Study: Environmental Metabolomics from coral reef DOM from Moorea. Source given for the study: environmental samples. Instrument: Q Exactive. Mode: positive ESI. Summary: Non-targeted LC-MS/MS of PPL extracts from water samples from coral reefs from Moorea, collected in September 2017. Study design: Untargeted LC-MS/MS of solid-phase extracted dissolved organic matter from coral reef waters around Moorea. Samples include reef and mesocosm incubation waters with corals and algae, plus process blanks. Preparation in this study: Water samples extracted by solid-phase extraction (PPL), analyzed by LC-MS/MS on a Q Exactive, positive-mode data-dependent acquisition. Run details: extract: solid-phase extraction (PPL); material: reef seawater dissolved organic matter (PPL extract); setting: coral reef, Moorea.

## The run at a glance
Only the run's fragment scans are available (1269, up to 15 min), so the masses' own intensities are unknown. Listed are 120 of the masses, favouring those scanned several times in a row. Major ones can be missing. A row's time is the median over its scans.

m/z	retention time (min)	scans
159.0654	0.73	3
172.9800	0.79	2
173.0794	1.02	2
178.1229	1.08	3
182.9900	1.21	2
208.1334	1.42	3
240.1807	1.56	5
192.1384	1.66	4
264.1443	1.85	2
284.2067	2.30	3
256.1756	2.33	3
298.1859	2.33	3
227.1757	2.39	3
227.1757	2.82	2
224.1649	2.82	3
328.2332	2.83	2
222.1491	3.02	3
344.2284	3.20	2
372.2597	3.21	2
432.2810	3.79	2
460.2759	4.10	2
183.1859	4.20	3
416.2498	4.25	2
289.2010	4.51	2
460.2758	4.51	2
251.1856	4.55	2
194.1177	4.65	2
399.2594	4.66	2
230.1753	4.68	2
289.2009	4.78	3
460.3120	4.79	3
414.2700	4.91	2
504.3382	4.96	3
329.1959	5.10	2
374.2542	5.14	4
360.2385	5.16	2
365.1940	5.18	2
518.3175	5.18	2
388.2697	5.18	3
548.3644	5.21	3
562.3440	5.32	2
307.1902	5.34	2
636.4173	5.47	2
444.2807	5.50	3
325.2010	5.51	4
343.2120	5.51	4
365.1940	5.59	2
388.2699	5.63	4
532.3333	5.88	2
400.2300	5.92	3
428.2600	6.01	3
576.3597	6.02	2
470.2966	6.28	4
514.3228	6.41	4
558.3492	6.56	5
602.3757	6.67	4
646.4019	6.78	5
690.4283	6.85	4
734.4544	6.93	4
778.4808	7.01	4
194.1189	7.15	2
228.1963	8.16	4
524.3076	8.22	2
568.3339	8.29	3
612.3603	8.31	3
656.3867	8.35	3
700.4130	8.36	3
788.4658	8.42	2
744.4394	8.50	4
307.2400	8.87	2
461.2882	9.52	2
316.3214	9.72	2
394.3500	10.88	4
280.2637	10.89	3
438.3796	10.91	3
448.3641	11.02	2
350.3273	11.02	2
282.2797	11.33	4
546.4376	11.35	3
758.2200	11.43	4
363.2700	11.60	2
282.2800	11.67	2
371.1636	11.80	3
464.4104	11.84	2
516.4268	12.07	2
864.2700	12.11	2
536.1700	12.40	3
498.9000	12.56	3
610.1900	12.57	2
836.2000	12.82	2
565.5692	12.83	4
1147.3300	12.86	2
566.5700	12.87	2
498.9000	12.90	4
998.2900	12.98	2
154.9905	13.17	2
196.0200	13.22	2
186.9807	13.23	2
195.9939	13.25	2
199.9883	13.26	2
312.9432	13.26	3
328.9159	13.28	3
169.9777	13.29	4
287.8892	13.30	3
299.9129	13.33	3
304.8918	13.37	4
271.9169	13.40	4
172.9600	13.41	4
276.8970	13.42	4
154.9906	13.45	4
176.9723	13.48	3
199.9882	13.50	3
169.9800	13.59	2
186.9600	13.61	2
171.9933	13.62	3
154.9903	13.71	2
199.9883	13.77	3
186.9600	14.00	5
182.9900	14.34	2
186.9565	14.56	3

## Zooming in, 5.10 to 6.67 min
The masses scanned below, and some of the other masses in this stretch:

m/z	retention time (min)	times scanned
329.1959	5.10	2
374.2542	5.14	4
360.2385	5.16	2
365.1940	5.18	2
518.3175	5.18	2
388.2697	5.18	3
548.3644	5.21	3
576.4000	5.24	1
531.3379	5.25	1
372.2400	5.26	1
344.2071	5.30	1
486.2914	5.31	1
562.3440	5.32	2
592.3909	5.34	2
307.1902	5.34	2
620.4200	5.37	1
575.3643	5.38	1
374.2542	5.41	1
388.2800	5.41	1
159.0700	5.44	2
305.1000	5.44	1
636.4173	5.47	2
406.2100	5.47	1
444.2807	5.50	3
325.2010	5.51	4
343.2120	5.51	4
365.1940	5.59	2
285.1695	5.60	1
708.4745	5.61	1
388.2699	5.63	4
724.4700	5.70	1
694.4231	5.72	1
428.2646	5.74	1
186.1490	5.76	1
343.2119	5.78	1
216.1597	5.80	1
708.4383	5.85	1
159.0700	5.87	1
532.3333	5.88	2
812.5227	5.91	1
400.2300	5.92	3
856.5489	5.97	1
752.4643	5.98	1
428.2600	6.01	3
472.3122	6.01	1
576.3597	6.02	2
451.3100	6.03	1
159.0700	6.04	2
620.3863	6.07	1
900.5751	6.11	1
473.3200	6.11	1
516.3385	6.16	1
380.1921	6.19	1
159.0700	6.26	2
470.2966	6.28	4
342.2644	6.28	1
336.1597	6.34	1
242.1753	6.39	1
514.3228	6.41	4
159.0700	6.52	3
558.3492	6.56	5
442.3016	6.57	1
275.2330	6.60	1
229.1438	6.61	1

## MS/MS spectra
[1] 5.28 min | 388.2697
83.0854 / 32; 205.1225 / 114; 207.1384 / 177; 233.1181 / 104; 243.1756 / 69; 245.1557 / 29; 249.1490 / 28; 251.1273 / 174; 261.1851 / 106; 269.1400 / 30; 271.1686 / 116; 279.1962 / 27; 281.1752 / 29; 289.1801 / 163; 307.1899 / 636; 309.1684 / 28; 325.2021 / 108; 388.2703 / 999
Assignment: Ion formula probably C20H38NO6+. This scan alone may not settle the call.

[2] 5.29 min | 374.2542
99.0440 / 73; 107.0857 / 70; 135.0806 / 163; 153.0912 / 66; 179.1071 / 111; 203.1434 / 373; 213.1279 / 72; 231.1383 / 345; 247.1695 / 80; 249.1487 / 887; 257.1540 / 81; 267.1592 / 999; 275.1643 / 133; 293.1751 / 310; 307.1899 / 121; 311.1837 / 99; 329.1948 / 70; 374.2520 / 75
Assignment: Composition C19H36NO6+; not identified further. This scan alone may not settle the call. Some main peaks are unassigned, so the spectrum may be mixed.

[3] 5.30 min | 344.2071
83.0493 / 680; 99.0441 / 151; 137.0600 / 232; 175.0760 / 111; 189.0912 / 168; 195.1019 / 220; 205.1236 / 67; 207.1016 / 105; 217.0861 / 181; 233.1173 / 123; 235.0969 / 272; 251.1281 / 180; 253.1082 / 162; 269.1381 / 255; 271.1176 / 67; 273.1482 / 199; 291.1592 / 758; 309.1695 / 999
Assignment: Fragment formulas: 309.1695 C17H25O5+, 291.1592 C17H23O4+, 83.0493 C5H7O+. Ion C17H30NO6+, likely [M+NH4]+ of C17H26O6; structure open.

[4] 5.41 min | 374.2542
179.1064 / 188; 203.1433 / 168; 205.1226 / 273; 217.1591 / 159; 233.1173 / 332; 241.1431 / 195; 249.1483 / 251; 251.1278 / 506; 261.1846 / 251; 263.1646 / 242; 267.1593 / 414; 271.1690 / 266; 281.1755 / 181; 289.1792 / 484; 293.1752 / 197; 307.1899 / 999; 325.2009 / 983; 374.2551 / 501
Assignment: Ion C19H36NO6+, likely [M+NH4]+ of C19H32O6; structure open.

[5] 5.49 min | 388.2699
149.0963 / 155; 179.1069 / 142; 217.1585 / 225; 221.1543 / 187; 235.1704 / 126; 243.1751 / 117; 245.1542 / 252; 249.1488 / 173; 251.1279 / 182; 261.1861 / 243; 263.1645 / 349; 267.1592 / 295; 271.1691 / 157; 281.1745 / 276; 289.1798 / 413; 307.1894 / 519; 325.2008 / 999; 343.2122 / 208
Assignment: Ion formula probably C20H38NO6+.

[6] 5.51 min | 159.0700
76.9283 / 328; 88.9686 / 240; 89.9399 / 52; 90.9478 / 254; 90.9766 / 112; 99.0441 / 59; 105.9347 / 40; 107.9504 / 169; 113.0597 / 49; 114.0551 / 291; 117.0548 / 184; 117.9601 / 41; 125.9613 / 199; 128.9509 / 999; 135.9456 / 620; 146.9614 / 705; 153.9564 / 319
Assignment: Reads as inorganic or metal-containing ion. This scan alone may not settle the call.

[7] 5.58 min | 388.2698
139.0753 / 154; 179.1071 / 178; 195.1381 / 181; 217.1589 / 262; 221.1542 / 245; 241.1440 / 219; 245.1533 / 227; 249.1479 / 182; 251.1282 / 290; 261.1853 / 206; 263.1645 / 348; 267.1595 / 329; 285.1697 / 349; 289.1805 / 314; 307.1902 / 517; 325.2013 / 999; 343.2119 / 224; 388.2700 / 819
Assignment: Ion formula probably C20H38NO6+.

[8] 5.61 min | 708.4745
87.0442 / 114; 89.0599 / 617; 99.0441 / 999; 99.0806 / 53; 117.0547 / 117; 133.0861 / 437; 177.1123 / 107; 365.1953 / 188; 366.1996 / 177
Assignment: Small ions: 133.0861 C6H13O3+, 117.0547 C5H9O3+, 99.0441 C5H7O2+, 89.0599 C4H9O2+, 87.0442 C4H7O2+.

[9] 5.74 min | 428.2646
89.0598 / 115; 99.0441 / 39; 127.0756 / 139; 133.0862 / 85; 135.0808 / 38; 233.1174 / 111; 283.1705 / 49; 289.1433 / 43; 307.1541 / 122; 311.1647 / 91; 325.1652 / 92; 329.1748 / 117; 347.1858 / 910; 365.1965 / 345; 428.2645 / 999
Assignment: Peaks explained: 365.1965 C20H29O6+, 347.1858 C20H27O5+, 329.1748 C20H25O4+, 233.1174 C14H17O3+, 127.0756 C7H11O2+, 89.0598 C4H9O2+. Ion C22H38NO7+, likely [M+NH4]+ of C22H34O7; structure open.

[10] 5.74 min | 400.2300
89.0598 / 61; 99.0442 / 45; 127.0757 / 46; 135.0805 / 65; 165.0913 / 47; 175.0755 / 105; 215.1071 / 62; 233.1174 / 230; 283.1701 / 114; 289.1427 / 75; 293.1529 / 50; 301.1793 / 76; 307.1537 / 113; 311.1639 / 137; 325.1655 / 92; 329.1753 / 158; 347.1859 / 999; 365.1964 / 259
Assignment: Small ions: 135.0805 C9H11O+, 89.0598 C4H9O2+.

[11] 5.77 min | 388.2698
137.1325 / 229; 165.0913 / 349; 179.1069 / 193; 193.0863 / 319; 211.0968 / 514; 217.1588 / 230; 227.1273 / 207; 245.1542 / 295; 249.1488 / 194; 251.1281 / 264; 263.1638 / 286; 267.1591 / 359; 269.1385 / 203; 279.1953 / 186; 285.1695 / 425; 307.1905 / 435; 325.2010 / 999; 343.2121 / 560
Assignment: Ion C20H38NO6+, likely [M+NH4]+ of C20H34O6; structure open.

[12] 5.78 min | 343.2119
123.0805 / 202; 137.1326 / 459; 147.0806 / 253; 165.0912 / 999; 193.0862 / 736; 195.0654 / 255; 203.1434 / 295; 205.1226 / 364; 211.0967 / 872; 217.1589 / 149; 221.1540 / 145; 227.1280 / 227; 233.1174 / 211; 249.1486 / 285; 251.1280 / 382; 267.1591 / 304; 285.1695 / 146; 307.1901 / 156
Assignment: Ion C18H31O6+, likely [M+H]+ of C18H30O6; structure open.

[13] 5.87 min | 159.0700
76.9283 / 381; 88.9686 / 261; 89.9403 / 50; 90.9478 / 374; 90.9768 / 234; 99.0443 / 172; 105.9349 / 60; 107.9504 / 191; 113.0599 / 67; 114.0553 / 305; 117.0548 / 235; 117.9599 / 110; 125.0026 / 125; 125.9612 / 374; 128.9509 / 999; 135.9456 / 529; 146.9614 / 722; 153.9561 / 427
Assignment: Reads as inorganic or metal-containing ion. This scan alone may not settle the call.

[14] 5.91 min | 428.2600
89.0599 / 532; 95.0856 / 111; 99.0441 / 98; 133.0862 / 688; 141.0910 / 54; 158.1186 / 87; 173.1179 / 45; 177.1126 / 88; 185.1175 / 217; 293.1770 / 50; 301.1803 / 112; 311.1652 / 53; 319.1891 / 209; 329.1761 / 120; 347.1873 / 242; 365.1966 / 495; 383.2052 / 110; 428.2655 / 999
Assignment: Small ions: 141.0910 C8H13O2+, 133.0862 C6H13O3+, 99.0441 C5H7O2+, 95.0856 C7H11+, 89.0599 C4H9O2+.

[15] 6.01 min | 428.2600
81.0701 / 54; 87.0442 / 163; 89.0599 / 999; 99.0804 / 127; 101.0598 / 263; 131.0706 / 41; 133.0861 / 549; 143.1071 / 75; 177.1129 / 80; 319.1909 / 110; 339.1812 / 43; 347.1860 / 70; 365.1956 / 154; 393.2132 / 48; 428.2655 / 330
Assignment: Small ions: 133.0861 C6H13O3+, 101.0598 C5H9O2+, 99.0804 C6H11O+, 89.0599 C4H9O2+, 87.0442 C4H7O2+.

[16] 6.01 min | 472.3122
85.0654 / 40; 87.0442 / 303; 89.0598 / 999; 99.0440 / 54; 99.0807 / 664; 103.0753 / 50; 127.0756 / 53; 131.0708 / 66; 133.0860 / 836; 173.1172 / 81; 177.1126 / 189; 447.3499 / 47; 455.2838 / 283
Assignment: Assigned ions: 455.2838 C21H43O10+, 177.1126 C8H17O4+, 133.0860 C6H13O3+, 99.0807 C6H11O+, 89.0598 C4H9O2+, 87.0442 C4H7O2+. Ion C21H46NO10+, likely [M+NH4]+ of C21H42O10; structure open.

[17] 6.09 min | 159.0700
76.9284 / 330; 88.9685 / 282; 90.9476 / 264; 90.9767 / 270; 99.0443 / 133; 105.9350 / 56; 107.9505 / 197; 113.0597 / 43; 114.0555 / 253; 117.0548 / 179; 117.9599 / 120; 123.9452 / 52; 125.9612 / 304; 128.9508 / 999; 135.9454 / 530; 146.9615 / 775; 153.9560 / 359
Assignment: Reads as inorganic or metal-containing ion.

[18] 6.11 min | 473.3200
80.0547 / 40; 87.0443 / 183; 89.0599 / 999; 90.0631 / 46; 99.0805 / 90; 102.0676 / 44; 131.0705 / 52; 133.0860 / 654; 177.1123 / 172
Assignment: Small ions: 133.0860 C6H13O3+, 131.0705 C6H11O3+, 99.0805 C6H11O+, 89.0599 C4H9O2+, 87.0443 C4H7O2+.

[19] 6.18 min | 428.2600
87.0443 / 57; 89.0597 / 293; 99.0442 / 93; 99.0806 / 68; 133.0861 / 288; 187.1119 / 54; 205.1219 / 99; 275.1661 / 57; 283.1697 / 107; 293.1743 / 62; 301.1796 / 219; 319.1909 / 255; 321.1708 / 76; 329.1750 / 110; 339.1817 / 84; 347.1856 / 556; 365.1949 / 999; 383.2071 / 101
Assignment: Small ions: 133.0861 C6H13O3+, 99.0806 C6H11O+, 99.0442 C5H7O2+, 89.0597 C4H9O2+, 87.0443 C4H7O2+.

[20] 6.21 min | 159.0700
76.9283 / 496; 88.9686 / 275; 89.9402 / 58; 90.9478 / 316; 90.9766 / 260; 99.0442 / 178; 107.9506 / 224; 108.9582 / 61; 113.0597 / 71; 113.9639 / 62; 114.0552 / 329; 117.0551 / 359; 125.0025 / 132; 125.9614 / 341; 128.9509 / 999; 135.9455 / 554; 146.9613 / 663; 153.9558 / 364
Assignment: Reads as inorganic or metal-containing ion. This scan alone may not settle the call.

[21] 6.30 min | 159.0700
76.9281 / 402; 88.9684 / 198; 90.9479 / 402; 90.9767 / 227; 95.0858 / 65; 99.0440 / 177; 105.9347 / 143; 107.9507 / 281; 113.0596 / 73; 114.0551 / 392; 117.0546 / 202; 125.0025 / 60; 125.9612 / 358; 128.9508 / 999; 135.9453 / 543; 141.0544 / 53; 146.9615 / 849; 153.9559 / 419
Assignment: Reads as inorganic or metal-containing ion. This scan alone may not settle the call.

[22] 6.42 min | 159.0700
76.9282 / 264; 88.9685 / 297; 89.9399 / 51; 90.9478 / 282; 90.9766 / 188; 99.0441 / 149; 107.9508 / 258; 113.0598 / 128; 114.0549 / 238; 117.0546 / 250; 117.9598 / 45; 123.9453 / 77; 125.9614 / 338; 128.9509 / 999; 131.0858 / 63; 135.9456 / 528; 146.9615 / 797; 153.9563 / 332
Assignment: Reads as inorganic or metal-containing ion. This scan alone may not settle the call.

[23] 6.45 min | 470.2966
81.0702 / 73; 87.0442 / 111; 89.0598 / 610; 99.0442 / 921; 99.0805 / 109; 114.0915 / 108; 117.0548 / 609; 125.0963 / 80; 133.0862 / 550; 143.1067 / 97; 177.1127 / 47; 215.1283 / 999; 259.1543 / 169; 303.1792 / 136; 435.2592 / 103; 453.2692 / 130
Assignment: Ion C21H44NO10+, likely [M+NH4]+ of C21H40O10; structure open. This scan alone may not settle the call.

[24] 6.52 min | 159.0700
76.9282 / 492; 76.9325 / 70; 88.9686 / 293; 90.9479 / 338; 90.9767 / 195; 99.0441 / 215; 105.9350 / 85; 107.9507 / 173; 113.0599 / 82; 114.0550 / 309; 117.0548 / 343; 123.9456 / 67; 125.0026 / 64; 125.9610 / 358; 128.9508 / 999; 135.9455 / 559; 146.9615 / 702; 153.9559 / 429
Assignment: Reads as inorganic or metal-containing ion.

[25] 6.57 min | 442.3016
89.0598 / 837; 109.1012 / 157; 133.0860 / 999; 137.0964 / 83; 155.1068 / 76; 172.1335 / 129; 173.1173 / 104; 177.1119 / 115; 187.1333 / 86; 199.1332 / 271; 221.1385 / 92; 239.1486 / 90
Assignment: Tentative formulas, best first: C20H44NO9+, score 0.82. Small ions: 172.1335 C9H18NO2+, 137.0964 C9H13O+, 133.0860 C6H13O3+, 109.1012 C8H13+, 89.0598 C4H9O2+.

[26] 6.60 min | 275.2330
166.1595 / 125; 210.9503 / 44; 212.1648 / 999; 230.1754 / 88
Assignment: Ion C14H31N2O3+, likely [M+NH4]+ of C14H27NO3; structure open.
Structure candidates for C14H27NO3 [M+NH4]+, most likely first: 12-(dimethylamino)-12-oxododecanoic acid, CN(C)C(=O)CCCCCCCCCCC(=O)O (0.25); 12-(ethylamino)-12-oxododecanoic acid, CCNC(=O)CCCCCCCCCCC(=O)O (0.21); N-Lauroylglycine, CCCCCCCCCCCC(=O)NCC(=O)O (0.03); other (0.51)

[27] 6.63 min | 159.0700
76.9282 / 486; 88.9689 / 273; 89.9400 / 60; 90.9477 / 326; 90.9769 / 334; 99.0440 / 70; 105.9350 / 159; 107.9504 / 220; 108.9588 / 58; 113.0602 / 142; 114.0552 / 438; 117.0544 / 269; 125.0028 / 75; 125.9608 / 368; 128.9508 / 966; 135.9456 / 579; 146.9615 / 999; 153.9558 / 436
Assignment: Reads as inorganic or metal-containing ion. This scan alone may not settle the call.

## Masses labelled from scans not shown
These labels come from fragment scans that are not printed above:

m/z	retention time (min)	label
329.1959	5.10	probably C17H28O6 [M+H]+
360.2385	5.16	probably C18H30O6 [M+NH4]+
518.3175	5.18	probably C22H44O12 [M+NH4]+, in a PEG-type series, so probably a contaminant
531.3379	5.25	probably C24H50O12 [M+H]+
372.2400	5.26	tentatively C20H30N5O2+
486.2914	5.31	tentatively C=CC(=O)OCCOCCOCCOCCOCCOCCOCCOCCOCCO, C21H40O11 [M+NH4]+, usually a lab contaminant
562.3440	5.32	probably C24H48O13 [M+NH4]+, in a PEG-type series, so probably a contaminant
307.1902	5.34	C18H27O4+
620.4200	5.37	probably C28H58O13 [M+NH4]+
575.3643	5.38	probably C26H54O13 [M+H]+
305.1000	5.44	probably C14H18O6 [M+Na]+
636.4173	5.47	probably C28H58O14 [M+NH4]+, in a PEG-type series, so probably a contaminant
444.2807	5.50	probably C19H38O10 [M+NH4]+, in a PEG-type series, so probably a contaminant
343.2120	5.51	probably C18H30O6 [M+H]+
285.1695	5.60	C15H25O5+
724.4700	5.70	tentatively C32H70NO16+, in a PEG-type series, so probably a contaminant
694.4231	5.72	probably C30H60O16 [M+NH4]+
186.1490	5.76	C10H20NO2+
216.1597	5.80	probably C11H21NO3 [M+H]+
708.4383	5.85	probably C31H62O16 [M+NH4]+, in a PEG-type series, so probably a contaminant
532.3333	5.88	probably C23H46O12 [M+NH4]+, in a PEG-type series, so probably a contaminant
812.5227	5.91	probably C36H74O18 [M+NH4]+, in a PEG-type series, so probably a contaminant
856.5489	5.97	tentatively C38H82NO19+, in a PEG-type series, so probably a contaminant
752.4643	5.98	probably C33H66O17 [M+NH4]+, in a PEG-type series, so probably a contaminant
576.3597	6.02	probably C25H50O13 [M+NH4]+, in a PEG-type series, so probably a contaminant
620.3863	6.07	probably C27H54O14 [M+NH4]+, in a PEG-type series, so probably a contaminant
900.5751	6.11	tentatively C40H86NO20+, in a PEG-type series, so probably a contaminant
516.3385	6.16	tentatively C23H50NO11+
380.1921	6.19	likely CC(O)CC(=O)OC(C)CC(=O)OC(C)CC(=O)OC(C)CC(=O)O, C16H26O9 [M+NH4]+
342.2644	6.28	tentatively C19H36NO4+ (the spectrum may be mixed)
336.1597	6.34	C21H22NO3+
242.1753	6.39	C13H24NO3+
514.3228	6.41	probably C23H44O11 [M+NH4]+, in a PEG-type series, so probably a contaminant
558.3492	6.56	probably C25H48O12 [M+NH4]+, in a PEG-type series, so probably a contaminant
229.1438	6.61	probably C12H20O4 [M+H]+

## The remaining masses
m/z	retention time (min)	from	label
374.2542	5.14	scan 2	probably C19H36NO6+ (the spectrum may be mixed)
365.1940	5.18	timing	probably [M+Na]+ of the molecule that gives 360.2385 (C18H30O6)
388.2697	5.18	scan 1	tentatively C20H38NO6+
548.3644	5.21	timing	probably [M+NH4]+ of the molecule that gives 531.3379 (C24H50O12)
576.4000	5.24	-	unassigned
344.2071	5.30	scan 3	probably C17H26O6 [M+NH4]+
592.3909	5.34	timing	probably [M+NH4]+ of the molecule that gives 575.3643 (C26H54O13)
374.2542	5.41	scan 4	probably C19H32O6 [M+NH4]+
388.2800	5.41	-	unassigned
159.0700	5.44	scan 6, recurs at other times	probably an inorganic or metal-containing ion (perhaps background, or a peak's tail)
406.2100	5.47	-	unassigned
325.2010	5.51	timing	probably [M+H-H2O]+ of the molecule that gives 343.2120 (C18H30O6)
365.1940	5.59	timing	probably [M+Na]+ of the molecule that gives 343.2120 (C18H30O6)
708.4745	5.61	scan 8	unassigned
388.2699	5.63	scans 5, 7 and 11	probably C20H34O6 [M+NH4]+
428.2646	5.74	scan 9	probably C22H34O7 [M+NH4]+
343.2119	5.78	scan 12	probably C18H30O6 [M+H]+
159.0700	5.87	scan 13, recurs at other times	probably an inorganic or metal-containing ion (perhaps background, or a peak's tail)
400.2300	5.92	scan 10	unassigned
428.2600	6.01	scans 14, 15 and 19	unassigned
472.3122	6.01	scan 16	probably C21H42O10 [M+NH4]+
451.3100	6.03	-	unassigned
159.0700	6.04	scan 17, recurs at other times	probably an inorganic or metal-containing ion (perhaps background, or a peak's tail)
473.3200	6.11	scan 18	unassigned
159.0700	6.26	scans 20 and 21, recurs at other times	probably an inorganic or metal-containing ion (perhaps background, or a peak's tail)
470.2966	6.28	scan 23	probably C21H40O10 [M+NH4]+, in a PEG-type series, so probably a contaminant
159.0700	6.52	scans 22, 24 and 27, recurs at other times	probably an inorganic or metal-containing ion (perhaps background, or a peak's tail)
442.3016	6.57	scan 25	unassigned
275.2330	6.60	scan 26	probably C14H27NO3 [M+NH4]+

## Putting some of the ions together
- At 5.16 min, 2 masses probably come from one molecule, C18H30O6: 360.2385 [M+NH4]+ and 365.1940 [M+Na]+.
- At 5.25 min, 2 masses probably come from one molecule, C24H50O12: 531.3379 [M+H]+ and 548.3644 [M+NH4]+.
- At 5.38 min, 2 masses probably come from one molecule, C26H54O13: 575.3643 [M+H]+ and 592.3909 [M+NH4]+.
- At 5.51 min, 3 masses probably come from one molecule, C18H30O6: 343.2120 [M+H]+, 365.1940 [M+Na]+ and 325.2010 [M+H-H2O]+.